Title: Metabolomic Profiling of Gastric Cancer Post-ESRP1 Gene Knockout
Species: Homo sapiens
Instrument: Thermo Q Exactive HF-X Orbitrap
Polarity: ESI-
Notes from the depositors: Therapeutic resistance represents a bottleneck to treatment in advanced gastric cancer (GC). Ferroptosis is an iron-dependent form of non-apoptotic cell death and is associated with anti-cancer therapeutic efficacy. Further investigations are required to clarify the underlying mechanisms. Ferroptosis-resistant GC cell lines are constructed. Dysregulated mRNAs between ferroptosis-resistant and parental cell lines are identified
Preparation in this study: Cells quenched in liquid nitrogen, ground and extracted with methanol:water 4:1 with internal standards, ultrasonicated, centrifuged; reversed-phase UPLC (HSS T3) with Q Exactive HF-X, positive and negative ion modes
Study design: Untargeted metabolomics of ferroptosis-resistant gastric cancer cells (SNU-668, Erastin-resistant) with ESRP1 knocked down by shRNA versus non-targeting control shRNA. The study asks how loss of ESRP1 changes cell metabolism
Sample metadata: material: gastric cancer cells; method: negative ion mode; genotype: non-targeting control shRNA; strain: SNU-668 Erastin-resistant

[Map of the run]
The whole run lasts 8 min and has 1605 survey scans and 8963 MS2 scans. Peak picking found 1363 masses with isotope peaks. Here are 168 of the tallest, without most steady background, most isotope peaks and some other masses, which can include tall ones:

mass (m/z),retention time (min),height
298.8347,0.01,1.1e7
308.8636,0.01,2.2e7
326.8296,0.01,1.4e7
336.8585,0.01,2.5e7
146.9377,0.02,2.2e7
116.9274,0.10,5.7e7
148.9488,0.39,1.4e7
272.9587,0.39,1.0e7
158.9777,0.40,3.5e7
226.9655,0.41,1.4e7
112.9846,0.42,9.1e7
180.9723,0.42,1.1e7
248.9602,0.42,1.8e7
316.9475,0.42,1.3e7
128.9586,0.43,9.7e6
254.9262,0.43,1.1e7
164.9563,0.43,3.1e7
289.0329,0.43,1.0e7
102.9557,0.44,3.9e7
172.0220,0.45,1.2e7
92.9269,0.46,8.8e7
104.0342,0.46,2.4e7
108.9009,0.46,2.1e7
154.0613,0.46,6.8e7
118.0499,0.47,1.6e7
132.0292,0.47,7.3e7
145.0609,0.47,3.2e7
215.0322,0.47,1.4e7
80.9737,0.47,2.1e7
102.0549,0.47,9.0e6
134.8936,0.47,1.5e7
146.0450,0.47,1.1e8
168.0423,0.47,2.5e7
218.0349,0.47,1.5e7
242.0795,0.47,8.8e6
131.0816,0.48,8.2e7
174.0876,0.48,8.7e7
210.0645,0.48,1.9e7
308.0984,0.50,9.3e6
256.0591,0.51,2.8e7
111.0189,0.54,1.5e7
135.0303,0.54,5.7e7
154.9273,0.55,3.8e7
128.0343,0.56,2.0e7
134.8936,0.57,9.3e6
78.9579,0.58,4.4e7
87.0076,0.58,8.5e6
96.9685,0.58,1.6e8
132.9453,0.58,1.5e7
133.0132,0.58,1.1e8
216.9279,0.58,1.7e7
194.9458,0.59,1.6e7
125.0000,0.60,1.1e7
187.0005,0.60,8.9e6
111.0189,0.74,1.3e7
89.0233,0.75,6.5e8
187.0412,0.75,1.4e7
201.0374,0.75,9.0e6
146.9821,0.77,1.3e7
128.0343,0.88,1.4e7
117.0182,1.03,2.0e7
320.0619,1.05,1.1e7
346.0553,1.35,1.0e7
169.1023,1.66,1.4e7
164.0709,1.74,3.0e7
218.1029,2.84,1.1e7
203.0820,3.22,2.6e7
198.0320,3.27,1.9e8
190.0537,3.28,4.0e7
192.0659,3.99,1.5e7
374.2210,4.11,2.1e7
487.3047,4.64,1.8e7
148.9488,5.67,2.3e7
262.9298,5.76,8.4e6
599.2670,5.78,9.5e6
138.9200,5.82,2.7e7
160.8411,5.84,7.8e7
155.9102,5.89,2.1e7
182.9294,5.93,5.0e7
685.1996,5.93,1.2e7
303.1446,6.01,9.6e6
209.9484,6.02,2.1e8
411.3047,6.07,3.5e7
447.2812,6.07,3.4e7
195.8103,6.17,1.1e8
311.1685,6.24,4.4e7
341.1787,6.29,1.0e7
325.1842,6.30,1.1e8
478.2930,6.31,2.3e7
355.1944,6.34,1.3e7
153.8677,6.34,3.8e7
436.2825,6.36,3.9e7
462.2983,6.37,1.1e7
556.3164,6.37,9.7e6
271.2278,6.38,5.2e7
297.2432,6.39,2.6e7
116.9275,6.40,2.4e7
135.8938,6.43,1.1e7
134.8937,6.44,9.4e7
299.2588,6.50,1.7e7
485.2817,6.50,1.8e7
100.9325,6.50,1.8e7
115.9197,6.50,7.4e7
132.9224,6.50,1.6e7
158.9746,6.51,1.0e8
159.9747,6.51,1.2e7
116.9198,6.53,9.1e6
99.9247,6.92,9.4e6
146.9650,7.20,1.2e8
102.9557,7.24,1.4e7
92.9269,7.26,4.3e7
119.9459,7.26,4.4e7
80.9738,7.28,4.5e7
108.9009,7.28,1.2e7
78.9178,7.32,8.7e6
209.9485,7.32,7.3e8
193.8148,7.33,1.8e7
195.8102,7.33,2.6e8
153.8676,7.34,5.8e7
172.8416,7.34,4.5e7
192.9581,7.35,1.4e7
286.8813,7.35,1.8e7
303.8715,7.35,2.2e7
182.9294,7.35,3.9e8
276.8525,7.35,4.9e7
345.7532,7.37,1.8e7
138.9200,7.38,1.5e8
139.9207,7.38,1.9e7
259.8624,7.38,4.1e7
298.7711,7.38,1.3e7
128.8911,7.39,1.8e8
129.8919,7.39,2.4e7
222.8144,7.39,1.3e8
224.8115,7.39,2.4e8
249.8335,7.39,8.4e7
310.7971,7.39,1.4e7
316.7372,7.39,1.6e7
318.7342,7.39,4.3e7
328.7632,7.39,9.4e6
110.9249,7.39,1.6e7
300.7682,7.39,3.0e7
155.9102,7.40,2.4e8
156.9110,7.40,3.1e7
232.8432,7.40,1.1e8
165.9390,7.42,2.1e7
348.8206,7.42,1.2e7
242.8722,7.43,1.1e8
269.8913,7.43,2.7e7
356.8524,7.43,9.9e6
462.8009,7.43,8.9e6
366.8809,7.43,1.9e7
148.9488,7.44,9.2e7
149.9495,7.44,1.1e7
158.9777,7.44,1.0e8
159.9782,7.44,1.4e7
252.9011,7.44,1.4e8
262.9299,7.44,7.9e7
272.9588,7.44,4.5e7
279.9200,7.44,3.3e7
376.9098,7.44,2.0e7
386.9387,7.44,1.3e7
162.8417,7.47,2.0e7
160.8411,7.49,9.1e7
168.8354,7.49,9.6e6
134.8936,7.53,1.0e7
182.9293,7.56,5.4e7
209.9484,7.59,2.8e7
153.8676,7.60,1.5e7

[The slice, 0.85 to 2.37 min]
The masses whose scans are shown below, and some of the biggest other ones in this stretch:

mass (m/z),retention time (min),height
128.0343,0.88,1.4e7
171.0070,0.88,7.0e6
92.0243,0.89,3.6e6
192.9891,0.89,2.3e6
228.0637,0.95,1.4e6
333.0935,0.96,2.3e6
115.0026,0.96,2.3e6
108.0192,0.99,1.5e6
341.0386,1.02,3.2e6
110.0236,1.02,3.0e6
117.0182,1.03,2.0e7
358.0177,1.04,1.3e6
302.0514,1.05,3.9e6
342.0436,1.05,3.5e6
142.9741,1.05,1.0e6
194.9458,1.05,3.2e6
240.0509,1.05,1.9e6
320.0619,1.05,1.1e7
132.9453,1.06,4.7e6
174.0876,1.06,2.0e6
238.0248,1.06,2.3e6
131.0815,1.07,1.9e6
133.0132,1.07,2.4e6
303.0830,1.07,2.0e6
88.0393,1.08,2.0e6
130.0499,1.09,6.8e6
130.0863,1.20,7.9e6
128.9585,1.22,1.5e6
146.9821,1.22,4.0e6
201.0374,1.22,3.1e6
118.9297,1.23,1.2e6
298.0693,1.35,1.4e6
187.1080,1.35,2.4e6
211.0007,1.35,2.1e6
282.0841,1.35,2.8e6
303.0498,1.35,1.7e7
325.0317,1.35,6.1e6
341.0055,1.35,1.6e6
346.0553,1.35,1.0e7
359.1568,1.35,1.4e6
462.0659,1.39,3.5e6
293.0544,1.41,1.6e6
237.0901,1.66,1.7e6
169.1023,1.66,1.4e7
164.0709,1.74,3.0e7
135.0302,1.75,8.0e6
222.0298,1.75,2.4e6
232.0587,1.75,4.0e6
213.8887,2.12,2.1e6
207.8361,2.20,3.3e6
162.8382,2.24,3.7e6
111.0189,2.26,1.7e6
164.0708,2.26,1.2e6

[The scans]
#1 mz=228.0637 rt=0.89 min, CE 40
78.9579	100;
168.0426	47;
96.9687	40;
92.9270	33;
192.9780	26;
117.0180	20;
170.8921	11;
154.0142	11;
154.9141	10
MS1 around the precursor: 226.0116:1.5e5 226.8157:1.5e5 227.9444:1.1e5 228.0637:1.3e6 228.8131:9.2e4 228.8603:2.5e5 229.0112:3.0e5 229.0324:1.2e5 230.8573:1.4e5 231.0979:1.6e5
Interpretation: Ion formula C6H15NO6P-; adduct and structure open. Likely class: Organic phosphoric acids and derivatives.
Peak assignments: m/z 168.0426 C4H11NO4P-; m/z 96.9687 H2O4P-; m/z 78.9579 O3P-

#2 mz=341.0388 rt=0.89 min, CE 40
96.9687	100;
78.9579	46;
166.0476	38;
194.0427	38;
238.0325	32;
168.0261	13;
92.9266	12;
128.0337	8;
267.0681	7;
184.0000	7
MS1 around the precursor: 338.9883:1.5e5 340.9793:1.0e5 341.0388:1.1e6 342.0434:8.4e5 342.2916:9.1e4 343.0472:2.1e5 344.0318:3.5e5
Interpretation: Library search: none. No confident formula.

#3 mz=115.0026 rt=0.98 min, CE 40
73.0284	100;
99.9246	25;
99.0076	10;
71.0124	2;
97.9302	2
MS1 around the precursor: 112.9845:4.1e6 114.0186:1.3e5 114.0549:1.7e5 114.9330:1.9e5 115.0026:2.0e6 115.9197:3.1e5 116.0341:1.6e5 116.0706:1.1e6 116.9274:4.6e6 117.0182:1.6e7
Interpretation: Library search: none. No confident formula.

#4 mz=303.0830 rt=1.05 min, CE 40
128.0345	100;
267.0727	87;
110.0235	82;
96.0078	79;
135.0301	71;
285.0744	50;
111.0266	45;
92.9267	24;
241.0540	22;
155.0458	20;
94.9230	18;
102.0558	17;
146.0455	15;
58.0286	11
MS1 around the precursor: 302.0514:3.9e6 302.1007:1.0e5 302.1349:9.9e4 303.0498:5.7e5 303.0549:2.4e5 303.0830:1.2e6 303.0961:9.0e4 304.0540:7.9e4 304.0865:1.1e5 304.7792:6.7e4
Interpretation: Ion formula C11H15N2O8-; adduct and structure open. Likely class: Carboxylic acids and derivatives.
Peak assignments: m/z 155.0458 C6H7N2O3-; m/z 146.0455 C5H8NO4-; m/z 128.0345 C5H6NO3-; m/z 110.0235 C5H4NO2-; m/z 102.0558 C4H8NO2-; m/z 96.0078 C4H2NO2-; m/z 58.0286 C2H4NO-

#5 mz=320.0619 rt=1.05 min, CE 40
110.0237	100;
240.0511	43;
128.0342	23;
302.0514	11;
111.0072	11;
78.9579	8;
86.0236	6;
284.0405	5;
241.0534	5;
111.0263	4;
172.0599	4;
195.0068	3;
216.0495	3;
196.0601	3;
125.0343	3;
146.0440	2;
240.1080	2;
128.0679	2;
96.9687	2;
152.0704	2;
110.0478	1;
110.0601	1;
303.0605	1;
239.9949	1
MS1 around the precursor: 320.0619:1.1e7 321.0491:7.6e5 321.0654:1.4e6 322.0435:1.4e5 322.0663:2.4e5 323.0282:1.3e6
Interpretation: Ion C11H14NO10-, likely [M-H]- of C11H15NO10; structure open. Likely class: Carboxylic acids and derivatives.
Peak assignments: m/z 128.0342 C5H6NO3-; m/z 111.0072 C5H3O3-; m/z 110.0237 C5H4NO2-; m/z 86.0236 C3H4NO2-
Chance of each structure for C11H15NO10 [M-H]-: O=C(O)CCC(NC(=O)CC(O)(CC(=O)O)C(=O)O)C(=O)O: 0.47; O=C(O)CCC(NC(=O)C(O)(CC(=O)O)CC(=O)O)C(=O)O: 0.30; none of these: 0.23

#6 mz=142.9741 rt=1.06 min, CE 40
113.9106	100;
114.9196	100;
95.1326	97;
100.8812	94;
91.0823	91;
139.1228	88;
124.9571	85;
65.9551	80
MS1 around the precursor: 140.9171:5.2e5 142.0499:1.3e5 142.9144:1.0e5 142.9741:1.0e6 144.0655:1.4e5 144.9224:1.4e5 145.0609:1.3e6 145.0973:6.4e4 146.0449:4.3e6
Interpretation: Likely inorganic or metal-containing ion.

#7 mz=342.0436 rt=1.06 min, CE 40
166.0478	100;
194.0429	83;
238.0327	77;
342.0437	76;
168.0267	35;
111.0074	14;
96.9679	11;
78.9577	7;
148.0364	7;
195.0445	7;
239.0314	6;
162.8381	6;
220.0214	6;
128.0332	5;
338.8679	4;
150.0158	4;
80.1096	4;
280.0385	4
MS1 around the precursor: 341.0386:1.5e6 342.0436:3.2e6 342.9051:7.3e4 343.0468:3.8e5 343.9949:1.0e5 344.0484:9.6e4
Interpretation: Elutes with scan 5, and the two masses fit one molecule, C11H15NO10, as [M-H]- there and [M+Na-2H]- here. That would make the ion C11H13NNaO10-.
Peak assignments: m/z 342.0437 precursor; m/z 220.0214 C8H7NNaO5-; m/z 194.0429 C7H9NNaO4-; m/z 168.0267 C5H7NNaO4-; m/z 166.0478 C6H9NNaO3-; m/z 150.0158 C5H5NNaO3-; m/z 148.0364 C6H7NNaO2-; m/z 111.0074 C5H3O3-

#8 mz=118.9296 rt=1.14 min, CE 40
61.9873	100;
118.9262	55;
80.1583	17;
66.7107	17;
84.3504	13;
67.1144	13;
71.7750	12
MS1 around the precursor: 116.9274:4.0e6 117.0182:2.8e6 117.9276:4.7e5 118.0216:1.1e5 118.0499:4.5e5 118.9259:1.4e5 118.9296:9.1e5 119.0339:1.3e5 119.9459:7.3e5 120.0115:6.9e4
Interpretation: Likely inorganic or metal-containing ion. This scan alone may not settle the call.

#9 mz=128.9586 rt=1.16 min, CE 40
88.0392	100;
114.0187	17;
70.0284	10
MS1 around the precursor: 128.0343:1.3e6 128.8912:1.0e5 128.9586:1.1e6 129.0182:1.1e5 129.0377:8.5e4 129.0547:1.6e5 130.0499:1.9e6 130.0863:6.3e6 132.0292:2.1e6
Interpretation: Ion formula probably C3HN2S2-. This scan alone may not settle the call. Some main peaks are unassigned, so the spectrum may be mixed.

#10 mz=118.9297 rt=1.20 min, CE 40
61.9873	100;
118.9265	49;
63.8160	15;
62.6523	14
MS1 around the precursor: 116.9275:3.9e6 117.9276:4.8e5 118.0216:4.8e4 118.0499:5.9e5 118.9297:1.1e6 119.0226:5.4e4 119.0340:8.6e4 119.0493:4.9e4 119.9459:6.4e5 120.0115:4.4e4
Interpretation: Likely inorganic or metal-containing ion. This scan alone may not settle the call.

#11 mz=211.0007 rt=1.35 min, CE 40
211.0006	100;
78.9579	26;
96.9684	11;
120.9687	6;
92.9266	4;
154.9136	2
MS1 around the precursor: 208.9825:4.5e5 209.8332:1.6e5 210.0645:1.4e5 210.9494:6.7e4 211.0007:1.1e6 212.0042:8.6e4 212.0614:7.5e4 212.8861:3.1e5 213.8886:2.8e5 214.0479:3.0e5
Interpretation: Ion C5H8O7P-, likely [M-H]- of C5H9O7P; structure open.
Peak assignments: m/z 211.0006 precursor; m/z 120.9687 C2H2O4P-; m/z 96.9684 H2O4P-; m/z 78.9579 O3P-
Chance of each structure for C5H9O7P [M-H]-: O=P1(O)OC2OCC(O)C(O)C2O1: 0.23; O=P1(O)OC2OC(CO)C(O)C2O1: 0.16; none of these: 0.61

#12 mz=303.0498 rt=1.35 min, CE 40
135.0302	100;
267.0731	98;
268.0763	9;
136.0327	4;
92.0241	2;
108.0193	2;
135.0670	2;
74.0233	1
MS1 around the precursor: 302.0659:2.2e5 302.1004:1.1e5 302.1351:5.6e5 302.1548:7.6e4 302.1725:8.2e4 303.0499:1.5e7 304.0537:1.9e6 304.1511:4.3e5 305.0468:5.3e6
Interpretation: [M+Cl]- of C10H12N4O5, probably Inosine, O=c1nc[nH]c2c1ncn2C1OC(CO)C(O)C1O.
Peak assignments: m/z 135.0302 C5H3N4O- from *n1cnc2c(=O)nc[nH]c21
Chance of each structure for C10H12N4O5 [M+Cl]-: Inosine, O=c1nc[nH]c2c1ncn2C1OC(CO)C(O)C1O: 0.78; none of these: 0.22

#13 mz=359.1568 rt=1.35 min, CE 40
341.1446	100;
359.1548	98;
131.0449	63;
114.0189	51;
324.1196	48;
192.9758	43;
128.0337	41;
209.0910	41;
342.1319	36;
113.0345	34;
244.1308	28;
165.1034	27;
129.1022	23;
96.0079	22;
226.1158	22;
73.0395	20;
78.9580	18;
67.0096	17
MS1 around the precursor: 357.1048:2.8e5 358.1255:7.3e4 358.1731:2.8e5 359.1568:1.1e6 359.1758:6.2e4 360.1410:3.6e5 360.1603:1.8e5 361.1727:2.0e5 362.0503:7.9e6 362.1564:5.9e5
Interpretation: Ion C14H23N4O7-, likely [M-H]- of C14H24N4O7; structure open.
Peak assignments: m/z 359.1548 precursor; m/z 341.1446 C14H21N4O6-; m/z 209.0910 C10H13N2O3-; m/z 131.0449 C4H7N2O3-; m/z 129.1022 C6H13N2O-; m/z 128.0337 C5H6NO3-; m/z 114.0189 C4H4NO3-; m/z 113.0345 C4H5N2O2-; m/z 96.0079 C4H2NO2-; m/z 73.0395 C2H5N2O-
Chance of each structure for C14H24N4O7 [M-H]-: Asp-Leu-Asn, CC(C)CC(NC(=O)C(N)CC(=O)O)C(=O)NC(CC(N)=O)C(=O)O: 0.11; Asp-Ile-Asn, CCC(C)C(NC(=O)C(N)CC(=O)O)C(=O)NC(CC(N)=O)C(=O)O: 0.08; none of these: 0.81

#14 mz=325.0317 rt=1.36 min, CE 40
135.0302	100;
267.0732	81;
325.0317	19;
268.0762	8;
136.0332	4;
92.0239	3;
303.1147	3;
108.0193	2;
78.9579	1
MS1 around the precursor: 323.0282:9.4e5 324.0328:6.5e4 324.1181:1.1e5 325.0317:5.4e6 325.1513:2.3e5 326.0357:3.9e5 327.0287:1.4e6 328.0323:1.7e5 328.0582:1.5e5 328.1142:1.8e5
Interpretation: Ion formula C10H11ClN4NaO5-; adduct and structure open. Another ion of the same compound would help confirm this.
Peak assignments: m/z 325.0317 precursor; m/z 135.0302 C5H3N4O-

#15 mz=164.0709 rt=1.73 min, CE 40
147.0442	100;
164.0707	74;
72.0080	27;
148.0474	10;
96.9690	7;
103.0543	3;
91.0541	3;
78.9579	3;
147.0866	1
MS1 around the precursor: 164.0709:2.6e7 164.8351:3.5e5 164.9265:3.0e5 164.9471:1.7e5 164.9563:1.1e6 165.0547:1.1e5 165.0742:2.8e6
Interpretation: [M-H]- of C9H11NO2, probably Phenylalanine, NC(Cc1ccccc1)C(=O)O. Likely class: Carboxylic acids and derivatives.
Peak assignments: m/z 164.0707 precursor; m/z 147.0442 C9H7O2-; m/z 72.0080 C2H2NO2-
Chance of each structure for C9H11NO2 [M-H]-: Phenylalanine, NC(Cc1ccccc1)C(=O)O: 0.85; none of these: 0.15

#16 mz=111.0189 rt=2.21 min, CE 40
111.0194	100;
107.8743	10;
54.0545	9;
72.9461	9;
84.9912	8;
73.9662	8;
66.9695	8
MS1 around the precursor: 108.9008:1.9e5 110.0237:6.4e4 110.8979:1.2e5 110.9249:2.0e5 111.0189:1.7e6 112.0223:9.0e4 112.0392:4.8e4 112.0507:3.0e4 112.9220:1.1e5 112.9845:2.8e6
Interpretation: Likely inorganic or metal-containing ion.

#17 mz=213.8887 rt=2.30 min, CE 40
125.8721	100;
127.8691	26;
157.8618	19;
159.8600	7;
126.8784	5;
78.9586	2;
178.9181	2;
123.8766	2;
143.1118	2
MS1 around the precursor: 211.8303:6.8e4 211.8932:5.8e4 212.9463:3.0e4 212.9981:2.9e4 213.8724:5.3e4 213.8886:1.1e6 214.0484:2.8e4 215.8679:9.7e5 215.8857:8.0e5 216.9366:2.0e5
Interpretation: Likely inorganic or metal-containing ion.

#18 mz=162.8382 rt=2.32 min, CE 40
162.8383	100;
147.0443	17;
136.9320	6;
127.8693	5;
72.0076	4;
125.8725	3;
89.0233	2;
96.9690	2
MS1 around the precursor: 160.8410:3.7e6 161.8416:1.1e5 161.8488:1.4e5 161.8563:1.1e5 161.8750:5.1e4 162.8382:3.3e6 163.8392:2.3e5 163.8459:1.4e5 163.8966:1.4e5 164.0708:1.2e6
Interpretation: Likely inorganic or metal-containing ion. This scan alone may not settle the call.

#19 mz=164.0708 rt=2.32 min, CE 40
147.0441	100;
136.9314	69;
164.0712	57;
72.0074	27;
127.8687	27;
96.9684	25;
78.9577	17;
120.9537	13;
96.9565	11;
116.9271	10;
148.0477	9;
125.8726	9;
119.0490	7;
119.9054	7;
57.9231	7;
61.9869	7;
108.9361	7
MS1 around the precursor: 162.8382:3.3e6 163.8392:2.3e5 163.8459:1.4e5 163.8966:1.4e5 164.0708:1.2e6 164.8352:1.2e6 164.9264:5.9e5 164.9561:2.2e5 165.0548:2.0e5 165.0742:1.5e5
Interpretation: Ion formula C9H10NO2-; adduct and structure open. This scan alone may not settle the call. The spectrum may be mixed.

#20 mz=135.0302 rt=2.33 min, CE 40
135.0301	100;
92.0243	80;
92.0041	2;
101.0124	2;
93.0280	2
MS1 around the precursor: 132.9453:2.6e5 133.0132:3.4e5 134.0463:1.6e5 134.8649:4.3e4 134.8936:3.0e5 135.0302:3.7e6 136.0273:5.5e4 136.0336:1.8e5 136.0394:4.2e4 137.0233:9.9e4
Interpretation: Ion formula C4H7O5-; adduct and structure open. May be an in-source fragment.

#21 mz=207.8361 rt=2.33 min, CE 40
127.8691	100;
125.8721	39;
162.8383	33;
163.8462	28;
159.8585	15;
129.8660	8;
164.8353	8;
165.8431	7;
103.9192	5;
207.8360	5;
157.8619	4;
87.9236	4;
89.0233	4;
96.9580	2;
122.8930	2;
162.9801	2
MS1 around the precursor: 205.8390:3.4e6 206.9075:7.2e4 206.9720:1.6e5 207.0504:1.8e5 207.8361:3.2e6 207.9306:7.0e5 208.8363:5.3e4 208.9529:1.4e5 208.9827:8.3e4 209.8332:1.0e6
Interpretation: Likely inorganic or metal-containing ion.

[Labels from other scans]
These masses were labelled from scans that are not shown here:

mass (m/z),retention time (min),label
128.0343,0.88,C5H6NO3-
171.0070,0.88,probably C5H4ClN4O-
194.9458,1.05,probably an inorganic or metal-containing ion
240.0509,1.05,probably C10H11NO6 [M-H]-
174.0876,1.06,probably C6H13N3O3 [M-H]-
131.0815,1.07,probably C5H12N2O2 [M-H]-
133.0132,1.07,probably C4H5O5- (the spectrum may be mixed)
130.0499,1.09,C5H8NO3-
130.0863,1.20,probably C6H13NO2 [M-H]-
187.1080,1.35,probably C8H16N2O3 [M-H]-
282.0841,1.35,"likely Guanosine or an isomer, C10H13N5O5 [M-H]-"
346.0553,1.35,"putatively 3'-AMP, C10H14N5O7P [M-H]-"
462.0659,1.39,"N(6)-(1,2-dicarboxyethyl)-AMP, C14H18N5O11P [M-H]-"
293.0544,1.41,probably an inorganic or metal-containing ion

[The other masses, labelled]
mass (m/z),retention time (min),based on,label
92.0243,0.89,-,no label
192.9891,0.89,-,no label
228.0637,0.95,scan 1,C6H15NO6P-
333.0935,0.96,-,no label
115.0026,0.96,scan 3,no label
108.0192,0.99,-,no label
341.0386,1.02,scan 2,no label
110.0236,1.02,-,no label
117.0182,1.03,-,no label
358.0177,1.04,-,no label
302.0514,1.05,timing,probably [M-H-H2O]- of the molecule that gives 320.0619 (C11H15NO10)
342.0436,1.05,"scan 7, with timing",probably [M+Na-2H]- of the molecule that gives 320.0619 (C11H15NO10)
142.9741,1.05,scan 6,probably an inorganic or metal-containing ion
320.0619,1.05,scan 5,probably C11H15NO10 [M-H]-
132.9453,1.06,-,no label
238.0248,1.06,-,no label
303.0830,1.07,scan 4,C11H15N2O8-
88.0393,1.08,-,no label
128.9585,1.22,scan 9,tentatively C3HN2S2- (the spectrum may be mixed)
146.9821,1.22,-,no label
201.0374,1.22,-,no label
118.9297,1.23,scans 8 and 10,probably an inorganic or metal-containing ion
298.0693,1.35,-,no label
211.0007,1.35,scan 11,probably C5H9O7P [M-H]-
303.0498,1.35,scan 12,"likely Inosine, C10H12N4O5 [M+Cl]-"
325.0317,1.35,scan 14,probably C10H11ClN4NaO5-
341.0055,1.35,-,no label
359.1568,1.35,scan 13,probably C14H24N4O7 [M-H]-
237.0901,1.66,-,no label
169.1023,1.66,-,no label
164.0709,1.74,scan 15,"likely Phenylalanine, C9H11NO2 [M-H]-"
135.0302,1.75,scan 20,probably C4H7O5-
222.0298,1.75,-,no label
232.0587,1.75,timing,probably [M-H+HCOONa]- of the molecule that gives 164.0709 (likely Phenylalanine)
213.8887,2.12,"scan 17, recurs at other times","probably an inorganic or metal-containing ion (perhaps background, or a peak's tail)"
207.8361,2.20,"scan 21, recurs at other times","probably an inorganic or metal-containing ion (perhaps background, or a peak's tail)"
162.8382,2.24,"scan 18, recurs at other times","probably an inorganic or metal-containing ion (perhaps background, or a peak's tail)"
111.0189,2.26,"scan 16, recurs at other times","probably an inorganic or metal-containing ion (perhaps background, or a peak's tail)"
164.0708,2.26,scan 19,probably C9H10NO2- (the spectrum may be mixed)

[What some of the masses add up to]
- At 1.05 min, 3 masses probably come from one molecule, C11H15NO10: 320.0619 [M-H]-, 342.0436 [M+Na-2H]- and 302.0514 [M-H-H2O]-.
- At 1.74 min, 2 masses probably come from one molecule, likely Phenylalanine (C9H11NO2): 164.0709 [M-H]- and 232.0587 [M-H+HCOONa]-.